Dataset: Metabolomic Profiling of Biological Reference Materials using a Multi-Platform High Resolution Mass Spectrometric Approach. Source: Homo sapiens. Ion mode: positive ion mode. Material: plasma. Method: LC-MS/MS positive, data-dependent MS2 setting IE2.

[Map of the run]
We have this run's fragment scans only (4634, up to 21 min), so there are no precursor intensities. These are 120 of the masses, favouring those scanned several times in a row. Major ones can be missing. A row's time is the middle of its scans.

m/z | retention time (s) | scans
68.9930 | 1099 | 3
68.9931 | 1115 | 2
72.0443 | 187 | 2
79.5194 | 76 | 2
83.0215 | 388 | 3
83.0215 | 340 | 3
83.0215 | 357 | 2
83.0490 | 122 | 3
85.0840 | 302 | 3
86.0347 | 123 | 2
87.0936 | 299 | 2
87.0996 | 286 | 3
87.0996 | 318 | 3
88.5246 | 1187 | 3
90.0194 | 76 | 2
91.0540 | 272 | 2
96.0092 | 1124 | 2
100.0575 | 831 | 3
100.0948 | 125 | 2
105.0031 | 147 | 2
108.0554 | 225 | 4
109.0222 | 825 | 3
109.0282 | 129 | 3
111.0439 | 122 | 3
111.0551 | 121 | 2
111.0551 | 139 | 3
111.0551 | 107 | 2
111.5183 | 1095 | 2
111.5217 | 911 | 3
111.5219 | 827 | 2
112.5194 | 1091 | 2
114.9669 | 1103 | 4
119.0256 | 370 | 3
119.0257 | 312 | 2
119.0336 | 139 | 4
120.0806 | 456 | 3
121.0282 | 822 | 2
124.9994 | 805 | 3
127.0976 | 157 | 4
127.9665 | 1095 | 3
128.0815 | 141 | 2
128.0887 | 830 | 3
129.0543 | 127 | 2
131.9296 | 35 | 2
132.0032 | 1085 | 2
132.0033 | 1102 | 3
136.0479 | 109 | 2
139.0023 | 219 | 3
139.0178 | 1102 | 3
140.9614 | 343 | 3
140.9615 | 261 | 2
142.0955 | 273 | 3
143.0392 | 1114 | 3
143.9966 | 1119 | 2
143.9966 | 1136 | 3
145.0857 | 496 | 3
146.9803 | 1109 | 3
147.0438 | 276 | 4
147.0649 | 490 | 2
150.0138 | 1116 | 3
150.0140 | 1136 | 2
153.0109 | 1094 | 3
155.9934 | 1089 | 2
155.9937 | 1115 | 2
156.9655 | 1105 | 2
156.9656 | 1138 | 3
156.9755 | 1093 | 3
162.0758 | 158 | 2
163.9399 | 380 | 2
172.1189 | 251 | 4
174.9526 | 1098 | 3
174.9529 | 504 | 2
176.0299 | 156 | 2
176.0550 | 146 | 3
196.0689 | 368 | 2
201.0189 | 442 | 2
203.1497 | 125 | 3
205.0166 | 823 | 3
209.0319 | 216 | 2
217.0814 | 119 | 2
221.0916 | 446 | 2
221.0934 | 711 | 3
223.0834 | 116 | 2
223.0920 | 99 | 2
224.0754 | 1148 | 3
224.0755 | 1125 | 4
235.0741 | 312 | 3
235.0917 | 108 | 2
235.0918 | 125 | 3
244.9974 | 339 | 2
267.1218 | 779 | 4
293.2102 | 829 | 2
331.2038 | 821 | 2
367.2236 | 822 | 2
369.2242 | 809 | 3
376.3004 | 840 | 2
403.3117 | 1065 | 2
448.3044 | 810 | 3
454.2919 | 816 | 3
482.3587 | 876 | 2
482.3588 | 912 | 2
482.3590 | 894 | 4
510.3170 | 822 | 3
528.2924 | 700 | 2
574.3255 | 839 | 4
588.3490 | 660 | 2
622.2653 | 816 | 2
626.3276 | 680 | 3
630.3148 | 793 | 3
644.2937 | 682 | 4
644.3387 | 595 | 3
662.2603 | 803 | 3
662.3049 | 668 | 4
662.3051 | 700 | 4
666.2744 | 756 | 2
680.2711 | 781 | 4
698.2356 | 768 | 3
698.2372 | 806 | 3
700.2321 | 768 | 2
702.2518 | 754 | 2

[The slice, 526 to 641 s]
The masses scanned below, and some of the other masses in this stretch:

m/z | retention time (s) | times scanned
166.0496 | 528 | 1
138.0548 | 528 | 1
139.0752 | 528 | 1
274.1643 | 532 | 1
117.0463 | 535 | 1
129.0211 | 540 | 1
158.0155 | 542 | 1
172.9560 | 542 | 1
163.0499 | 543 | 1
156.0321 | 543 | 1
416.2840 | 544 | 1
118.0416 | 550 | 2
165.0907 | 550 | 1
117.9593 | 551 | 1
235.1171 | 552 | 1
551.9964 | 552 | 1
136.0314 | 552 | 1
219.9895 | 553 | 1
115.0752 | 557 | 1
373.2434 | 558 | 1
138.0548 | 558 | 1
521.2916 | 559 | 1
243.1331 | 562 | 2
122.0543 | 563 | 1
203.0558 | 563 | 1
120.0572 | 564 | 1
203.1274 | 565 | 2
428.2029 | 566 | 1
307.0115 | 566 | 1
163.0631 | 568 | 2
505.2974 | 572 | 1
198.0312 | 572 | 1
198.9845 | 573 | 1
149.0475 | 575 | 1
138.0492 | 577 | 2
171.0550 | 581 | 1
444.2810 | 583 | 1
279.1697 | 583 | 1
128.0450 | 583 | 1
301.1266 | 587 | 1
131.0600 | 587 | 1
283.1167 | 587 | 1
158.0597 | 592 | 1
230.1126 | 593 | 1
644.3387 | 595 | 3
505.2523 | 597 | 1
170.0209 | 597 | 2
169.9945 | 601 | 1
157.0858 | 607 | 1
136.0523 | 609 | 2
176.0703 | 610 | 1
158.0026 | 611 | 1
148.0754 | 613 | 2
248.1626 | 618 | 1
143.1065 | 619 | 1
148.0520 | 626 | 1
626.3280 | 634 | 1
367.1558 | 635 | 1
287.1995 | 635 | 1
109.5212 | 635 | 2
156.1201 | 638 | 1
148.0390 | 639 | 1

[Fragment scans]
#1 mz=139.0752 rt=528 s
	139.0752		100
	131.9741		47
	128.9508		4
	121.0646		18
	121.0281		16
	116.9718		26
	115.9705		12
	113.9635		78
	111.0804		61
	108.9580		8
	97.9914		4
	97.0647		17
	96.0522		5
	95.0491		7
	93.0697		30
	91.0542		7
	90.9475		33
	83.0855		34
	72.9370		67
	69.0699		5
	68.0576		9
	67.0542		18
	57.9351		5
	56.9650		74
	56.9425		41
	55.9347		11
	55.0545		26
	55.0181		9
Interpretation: Tentative composition C8H11O2+. Some main peaks are unassigned, so the spectrum may be mixed.

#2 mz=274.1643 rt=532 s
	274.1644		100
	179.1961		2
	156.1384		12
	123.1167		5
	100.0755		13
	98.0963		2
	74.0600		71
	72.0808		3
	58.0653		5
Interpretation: C13H24NO5+; most likely C13H23NO5 as [M+H]+. No structure assigned.
Candidates for C13H23NO5 [M+H]+, with the chance of each: 42% CC1(C)CC(OC(=O)CCC(=O)O)CC(C)(C)N1O | 17% CC(C(=O)O)C(=O)OC1CC(C)(C)N(O)C(C)(C)C1 | 6% CC1(C)CCC(OC(=O)CCC(=O)O)C(C)(C)N1O | 5% 1-O-ethyl 2-O-(1-hydroxy-2,2,6,6-tetramethylpiperidin-4-yl), CCOC(=O)C(=O)OC1CC(C)(C)N(O)C(C)(C)C1 | 5% CC1(C)C(O)CCN(OC(=O)CCC(=O)O)C1(C)C | 25% something else
Peaks: 58.0653 C3H8N+ | 72.0808 C4H10N+ | 74.0600 C3H8NO+ | 100.0755 C5H10NO+ | 123.1167 C9H15+ | 156.1384 C9H18NO+ | 274.1644 C13H24NO5+ precursor

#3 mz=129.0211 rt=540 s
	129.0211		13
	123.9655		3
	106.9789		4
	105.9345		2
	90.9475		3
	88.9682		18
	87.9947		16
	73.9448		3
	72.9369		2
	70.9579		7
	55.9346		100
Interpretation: Likely inorganic or metal-containing ion.

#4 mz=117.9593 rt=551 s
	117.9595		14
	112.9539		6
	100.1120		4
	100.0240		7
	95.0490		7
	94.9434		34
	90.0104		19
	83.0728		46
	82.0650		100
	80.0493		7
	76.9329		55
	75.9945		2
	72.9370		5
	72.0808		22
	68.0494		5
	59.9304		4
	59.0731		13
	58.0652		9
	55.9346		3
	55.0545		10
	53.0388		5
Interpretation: No confident formula. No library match.

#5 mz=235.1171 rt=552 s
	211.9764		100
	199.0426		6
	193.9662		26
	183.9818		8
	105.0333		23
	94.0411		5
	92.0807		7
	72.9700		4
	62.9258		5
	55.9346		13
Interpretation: Composition C10H19O6+; not identified further. This scan alone may not settle the call. Some main peaks are unassigned, so the spectrum may be mixed.

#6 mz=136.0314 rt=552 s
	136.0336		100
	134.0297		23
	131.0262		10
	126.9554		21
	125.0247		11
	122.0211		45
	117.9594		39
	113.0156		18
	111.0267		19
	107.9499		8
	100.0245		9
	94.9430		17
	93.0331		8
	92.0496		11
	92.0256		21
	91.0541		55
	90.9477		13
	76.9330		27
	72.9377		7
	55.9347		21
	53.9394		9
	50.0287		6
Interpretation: No confident formula. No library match.

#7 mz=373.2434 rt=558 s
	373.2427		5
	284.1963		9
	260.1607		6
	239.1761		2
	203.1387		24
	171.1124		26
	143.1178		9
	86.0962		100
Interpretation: C17H33N4O5+; most likely C17H32N4O5 as [M+H]+. No structure assigned.
Candidates for C17H32N4O5 [M+H]+, with the chance of each: 7% CCC(C)C(NC(=O)CN)C(=O)NC(CC(C)C)C(=O)NC(C)C(=O)O | 5% CCC(C)C(NC(=O)C(C)NC(=O)C(NC(=O)CN)C(C)CC)C(=O)O (in silico) | 88% something else
Peaks: 86.0962 C5H12N+ | 143.1178 C7H15N2O+ | 171.1124 C8H15N2O2+ | 203.1387 C9H19N2O3+ | 260.1607 C11H22N3O4+ | 284.1963 C14H26N3O3+ loss of C3H7NO2 | 373.2427 C17H33N4O5+ precursor

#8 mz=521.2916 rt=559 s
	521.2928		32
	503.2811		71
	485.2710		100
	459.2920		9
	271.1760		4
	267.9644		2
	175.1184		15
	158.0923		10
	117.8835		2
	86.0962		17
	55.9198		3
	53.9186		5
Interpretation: Neutral losses: H2O to 503.2811, 2 H2O to 485.2710. Formula candidates: C21H41N6O9+ 0.56. The first would be C21H40N6O9 as [M+H]+. Assuming C21H41N6O9+: fragments: 503.2811 C21H39N6O8+, 485.2710 C21H37N6O7+, 459.2920 C20H39N6O6+, 271.1760 C12H23N4O3+, 175.1184 C6H15N4O2+, 158.0923 C6H12N3O2+, 86.0962 C5H12N+. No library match.

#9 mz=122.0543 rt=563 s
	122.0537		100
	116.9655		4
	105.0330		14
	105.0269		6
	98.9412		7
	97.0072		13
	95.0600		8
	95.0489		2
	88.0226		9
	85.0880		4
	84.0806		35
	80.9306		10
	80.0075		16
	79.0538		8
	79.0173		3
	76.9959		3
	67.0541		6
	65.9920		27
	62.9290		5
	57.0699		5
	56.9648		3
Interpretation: Neutral losses: NH3 to 105.0269, C3H6 to 80.0075, C4H8 to 65.9920. No confident formula. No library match.

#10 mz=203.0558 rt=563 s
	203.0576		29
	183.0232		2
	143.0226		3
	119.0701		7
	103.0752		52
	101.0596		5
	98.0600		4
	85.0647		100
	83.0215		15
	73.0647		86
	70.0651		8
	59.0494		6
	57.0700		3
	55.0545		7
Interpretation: By mass alone: 101.0596 C5H9O2+, 85.0647 C5H9O+, 73.0647 C4H9O+, 59.0494 C3H7O+, 55.0545 C4H7+. No confident formula. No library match.

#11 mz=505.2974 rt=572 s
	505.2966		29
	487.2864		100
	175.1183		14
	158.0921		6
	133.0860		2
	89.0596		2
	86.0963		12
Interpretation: Neutral losses: H2O to 487.2864. Formula candidates: C21H41N6O8+ 0.61. The first would be C21H40N6O8 as [M+H]+. Assuming C21H41N6O8+: assigned ions: 487.2864 C21H39N6O7+, 175.1183 C6H15N4O2+, 158.0921 C6H12N3O2+, 86.0963 C5H12N+. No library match.

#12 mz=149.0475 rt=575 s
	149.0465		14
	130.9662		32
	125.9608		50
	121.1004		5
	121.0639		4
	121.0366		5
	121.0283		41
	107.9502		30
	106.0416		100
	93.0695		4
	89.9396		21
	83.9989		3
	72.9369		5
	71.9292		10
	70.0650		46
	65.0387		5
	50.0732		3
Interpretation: Neutral losses: HNCO to 106.0416. By mass alone: 70.0650 C4H8N+. No confident formula. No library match.

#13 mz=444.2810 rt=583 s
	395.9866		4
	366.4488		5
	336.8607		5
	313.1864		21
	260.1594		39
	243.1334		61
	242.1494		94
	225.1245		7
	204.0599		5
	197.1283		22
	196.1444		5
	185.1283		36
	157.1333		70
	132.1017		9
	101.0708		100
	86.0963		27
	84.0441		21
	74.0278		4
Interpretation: C20H38N5O6+; most likely C20H37N5O6 as [M+H]+. No structure assigned.
Peaks: 84.0441 C4H6NO+ | 86.0963 C5H12N+ | 101.0708 C4H9N2O+ | 132.1017 C6H14NO2+ | 157.1333 C8H17N2O+ | 185.1283 C9H17N2O2+ | 196.1444 C10H18N3O+ | 197.1283 C10H17N2O2+ | 242.1494 C11H20N3O3+ | 243.1334 C11H19N2O4+ | 260.1594 C11H22N3O4+ | 313.1864 C14H25N4O4+

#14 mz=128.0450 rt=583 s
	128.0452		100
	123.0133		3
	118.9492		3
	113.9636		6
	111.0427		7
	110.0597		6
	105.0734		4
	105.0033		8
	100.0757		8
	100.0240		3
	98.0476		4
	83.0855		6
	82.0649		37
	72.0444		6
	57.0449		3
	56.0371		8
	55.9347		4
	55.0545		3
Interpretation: Tentative composition C4H6N3O2+. This spectrum alone may not be enough to confirm it.

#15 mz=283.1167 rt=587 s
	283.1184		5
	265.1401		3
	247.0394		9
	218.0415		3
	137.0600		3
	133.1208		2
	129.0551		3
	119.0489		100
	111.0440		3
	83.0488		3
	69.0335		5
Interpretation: Formula candidates: C14H19O6+ 0.65. The first would be C14H18O6 as [M+H]+. Assuming C14H19O6+: fragment formulas: 119.0489 C8H7O+, 69.0335 C4H5O+. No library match.

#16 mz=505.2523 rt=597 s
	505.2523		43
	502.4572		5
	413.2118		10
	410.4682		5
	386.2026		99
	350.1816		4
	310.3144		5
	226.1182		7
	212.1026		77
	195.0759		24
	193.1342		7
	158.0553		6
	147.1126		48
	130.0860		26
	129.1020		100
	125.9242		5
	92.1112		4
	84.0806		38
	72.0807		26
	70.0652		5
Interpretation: By mass alone: 147.1126 C6H15N2O2+, 130.0860 C6H12NO2+, 129.1020 C6H13N2O+, 84.0806 C5H10N+, 72.0807 C4H10N+. No confident formula. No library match.

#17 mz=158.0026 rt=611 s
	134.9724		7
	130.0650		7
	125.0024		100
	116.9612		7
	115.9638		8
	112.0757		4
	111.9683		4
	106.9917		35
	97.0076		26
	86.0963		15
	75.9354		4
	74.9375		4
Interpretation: No confident formula. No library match.

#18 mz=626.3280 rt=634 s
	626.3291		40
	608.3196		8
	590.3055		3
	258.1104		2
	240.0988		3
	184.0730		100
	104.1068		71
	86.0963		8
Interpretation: C28H53NO12P+; most likely C28H52NO12P as [M+H]+. No structure assigned.
Peaks: 86.0963 C5H12N+ | 104.1068 C5H14NO+ | 184.0730 C5H15NO4P+ | 608.3196 C28H51NO11P+ loss of H2O | 626.3291 C28H53NO12P+ precursor

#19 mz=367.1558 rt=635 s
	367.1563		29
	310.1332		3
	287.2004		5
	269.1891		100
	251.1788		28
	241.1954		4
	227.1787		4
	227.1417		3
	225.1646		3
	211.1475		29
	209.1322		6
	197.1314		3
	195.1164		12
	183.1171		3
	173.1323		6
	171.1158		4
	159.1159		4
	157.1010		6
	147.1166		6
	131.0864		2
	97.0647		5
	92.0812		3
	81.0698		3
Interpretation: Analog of testosterone sulfate (CC12CCC(=O)C=C1CCC1C2CCC2(C)C(OS(=O)(=O)O)CCC12); mass difference -2.0157, -H2. 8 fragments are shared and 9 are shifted. That gives C19H26O5S ([M+H]+). The scaffold is a hypothesis.
Peaks: 81.0698 C6H9+ | 97.0647 C6H9O+ | 147.1166 C11H15+ | 157.1010 C12H13+ | 159.1159 C12H15+ | 171.1158 C13H15+ | 173.1323 C13H17+ | 183.1171 C14H15+ | 195.1164 C15H15+ | 197.1314 C15H17+ | 209.1322 C16H17+ | 211.1475 C16H19+ | 227.1417 C16H19O+ | 241.1954 C18H25+ | 269.1891 C19H25O+ loss of H2O4S | 287.2004 C19H27O2+ loss of SO3 | 367.1563 C19H27O5S+ precursor

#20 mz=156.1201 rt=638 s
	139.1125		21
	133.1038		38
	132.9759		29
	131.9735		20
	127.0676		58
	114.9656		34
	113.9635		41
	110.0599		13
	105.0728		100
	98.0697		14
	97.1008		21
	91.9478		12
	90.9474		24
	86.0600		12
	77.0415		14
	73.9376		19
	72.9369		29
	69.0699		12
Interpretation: No confident formula. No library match.

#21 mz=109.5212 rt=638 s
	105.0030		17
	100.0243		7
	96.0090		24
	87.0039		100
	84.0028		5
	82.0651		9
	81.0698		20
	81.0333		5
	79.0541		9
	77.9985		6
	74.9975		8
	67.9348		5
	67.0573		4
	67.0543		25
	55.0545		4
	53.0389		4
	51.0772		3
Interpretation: No confident formula. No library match.

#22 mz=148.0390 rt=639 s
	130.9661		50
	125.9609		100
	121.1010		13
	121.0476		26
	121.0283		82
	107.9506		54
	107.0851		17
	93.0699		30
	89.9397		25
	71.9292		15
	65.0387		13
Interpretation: Composition C8H6NO2+; not identified further. Some main peaks are unassigned, so the spectrum may be mixed.

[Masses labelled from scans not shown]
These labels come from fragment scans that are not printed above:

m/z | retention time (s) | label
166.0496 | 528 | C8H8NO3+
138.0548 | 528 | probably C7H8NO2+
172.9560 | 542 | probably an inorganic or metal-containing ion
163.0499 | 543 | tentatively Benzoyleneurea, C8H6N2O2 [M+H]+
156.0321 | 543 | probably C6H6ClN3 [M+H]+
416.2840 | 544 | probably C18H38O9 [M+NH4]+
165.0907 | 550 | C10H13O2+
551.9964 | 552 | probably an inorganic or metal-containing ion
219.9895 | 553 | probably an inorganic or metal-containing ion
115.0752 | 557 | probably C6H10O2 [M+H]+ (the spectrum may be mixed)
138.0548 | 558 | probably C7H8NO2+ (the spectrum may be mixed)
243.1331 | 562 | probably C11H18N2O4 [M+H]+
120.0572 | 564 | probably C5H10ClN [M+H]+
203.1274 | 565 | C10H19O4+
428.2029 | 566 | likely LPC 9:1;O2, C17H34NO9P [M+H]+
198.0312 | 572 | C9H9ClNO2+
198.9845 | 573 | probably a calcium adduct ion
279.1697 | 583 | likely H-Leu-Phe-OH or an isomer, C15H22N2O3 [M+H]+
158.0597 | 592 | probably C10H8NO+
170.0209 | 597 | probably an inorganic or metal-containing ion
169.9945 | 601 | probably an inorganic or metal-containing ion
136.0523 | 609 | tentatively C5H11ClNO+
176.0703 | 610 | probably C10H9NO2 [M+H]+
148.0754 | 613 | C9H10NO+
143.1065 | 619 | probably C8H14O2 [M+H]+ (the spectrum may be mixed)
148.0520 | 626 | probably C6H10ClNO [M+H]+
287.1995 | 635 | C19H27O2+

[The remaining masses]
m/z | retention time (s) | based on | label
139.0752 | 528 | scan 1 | tentatively C8H11O2+ (the spectrum may be mixed)
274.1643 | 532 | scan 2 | probably C13H23NO5 [M+H]+
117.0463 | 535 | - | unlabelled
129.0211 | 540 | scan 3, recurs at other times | probably an inorganic or metal-containing ion (perhaps background, or a peak's tail)
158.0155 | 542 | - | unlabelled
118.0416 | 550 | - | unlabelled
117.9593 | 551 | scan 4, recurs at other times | unlabelled (perhaps background, or a peak's tail)
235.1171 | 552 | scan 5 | probably C10H19O6+ (the spectrum may be mixed)
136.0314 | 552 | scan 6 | unlabelled
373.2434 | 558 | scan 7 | probably C17H32N4O5 [M+H]+
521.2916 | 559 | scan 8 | unlabelled
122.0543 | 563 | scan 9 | unlabelled
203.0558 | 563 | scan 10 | unlabelled
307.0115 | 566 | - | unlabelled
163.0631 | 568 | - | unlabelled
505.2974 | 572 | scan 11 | unlabelled
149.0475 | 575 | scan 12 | unlabelled
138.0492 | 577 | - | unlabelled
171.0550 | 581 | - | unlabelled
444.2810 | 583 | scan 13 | probably C20H37N5O6 [M+H]+
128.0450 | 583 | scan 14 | tentatively C4H6N3O2+
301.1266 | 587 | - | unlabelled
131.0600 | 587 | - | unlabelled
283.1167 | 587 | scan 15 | unlabelled
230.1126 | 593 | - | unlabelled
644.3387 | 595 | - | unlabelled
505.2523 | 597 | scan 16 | unlabelled
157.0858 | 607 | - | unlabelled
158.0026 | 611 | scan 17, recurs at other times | unlabelled (perhaps background, or a peak's tail)
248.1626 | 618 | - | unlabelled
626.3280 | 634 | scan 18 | probably C28H52NO12P [M+H]+
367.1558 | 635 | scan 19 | probably C19H26O5S [M+H]+
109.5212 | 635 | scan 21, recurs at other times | unlabelled (perhaps background, or a peak's tail)
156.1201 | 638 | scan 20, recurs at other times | unlabelled (perhaps background, or a peak's tail)
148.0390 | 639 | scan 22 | probably C8H6NO2+ (the spectrum may be mixed)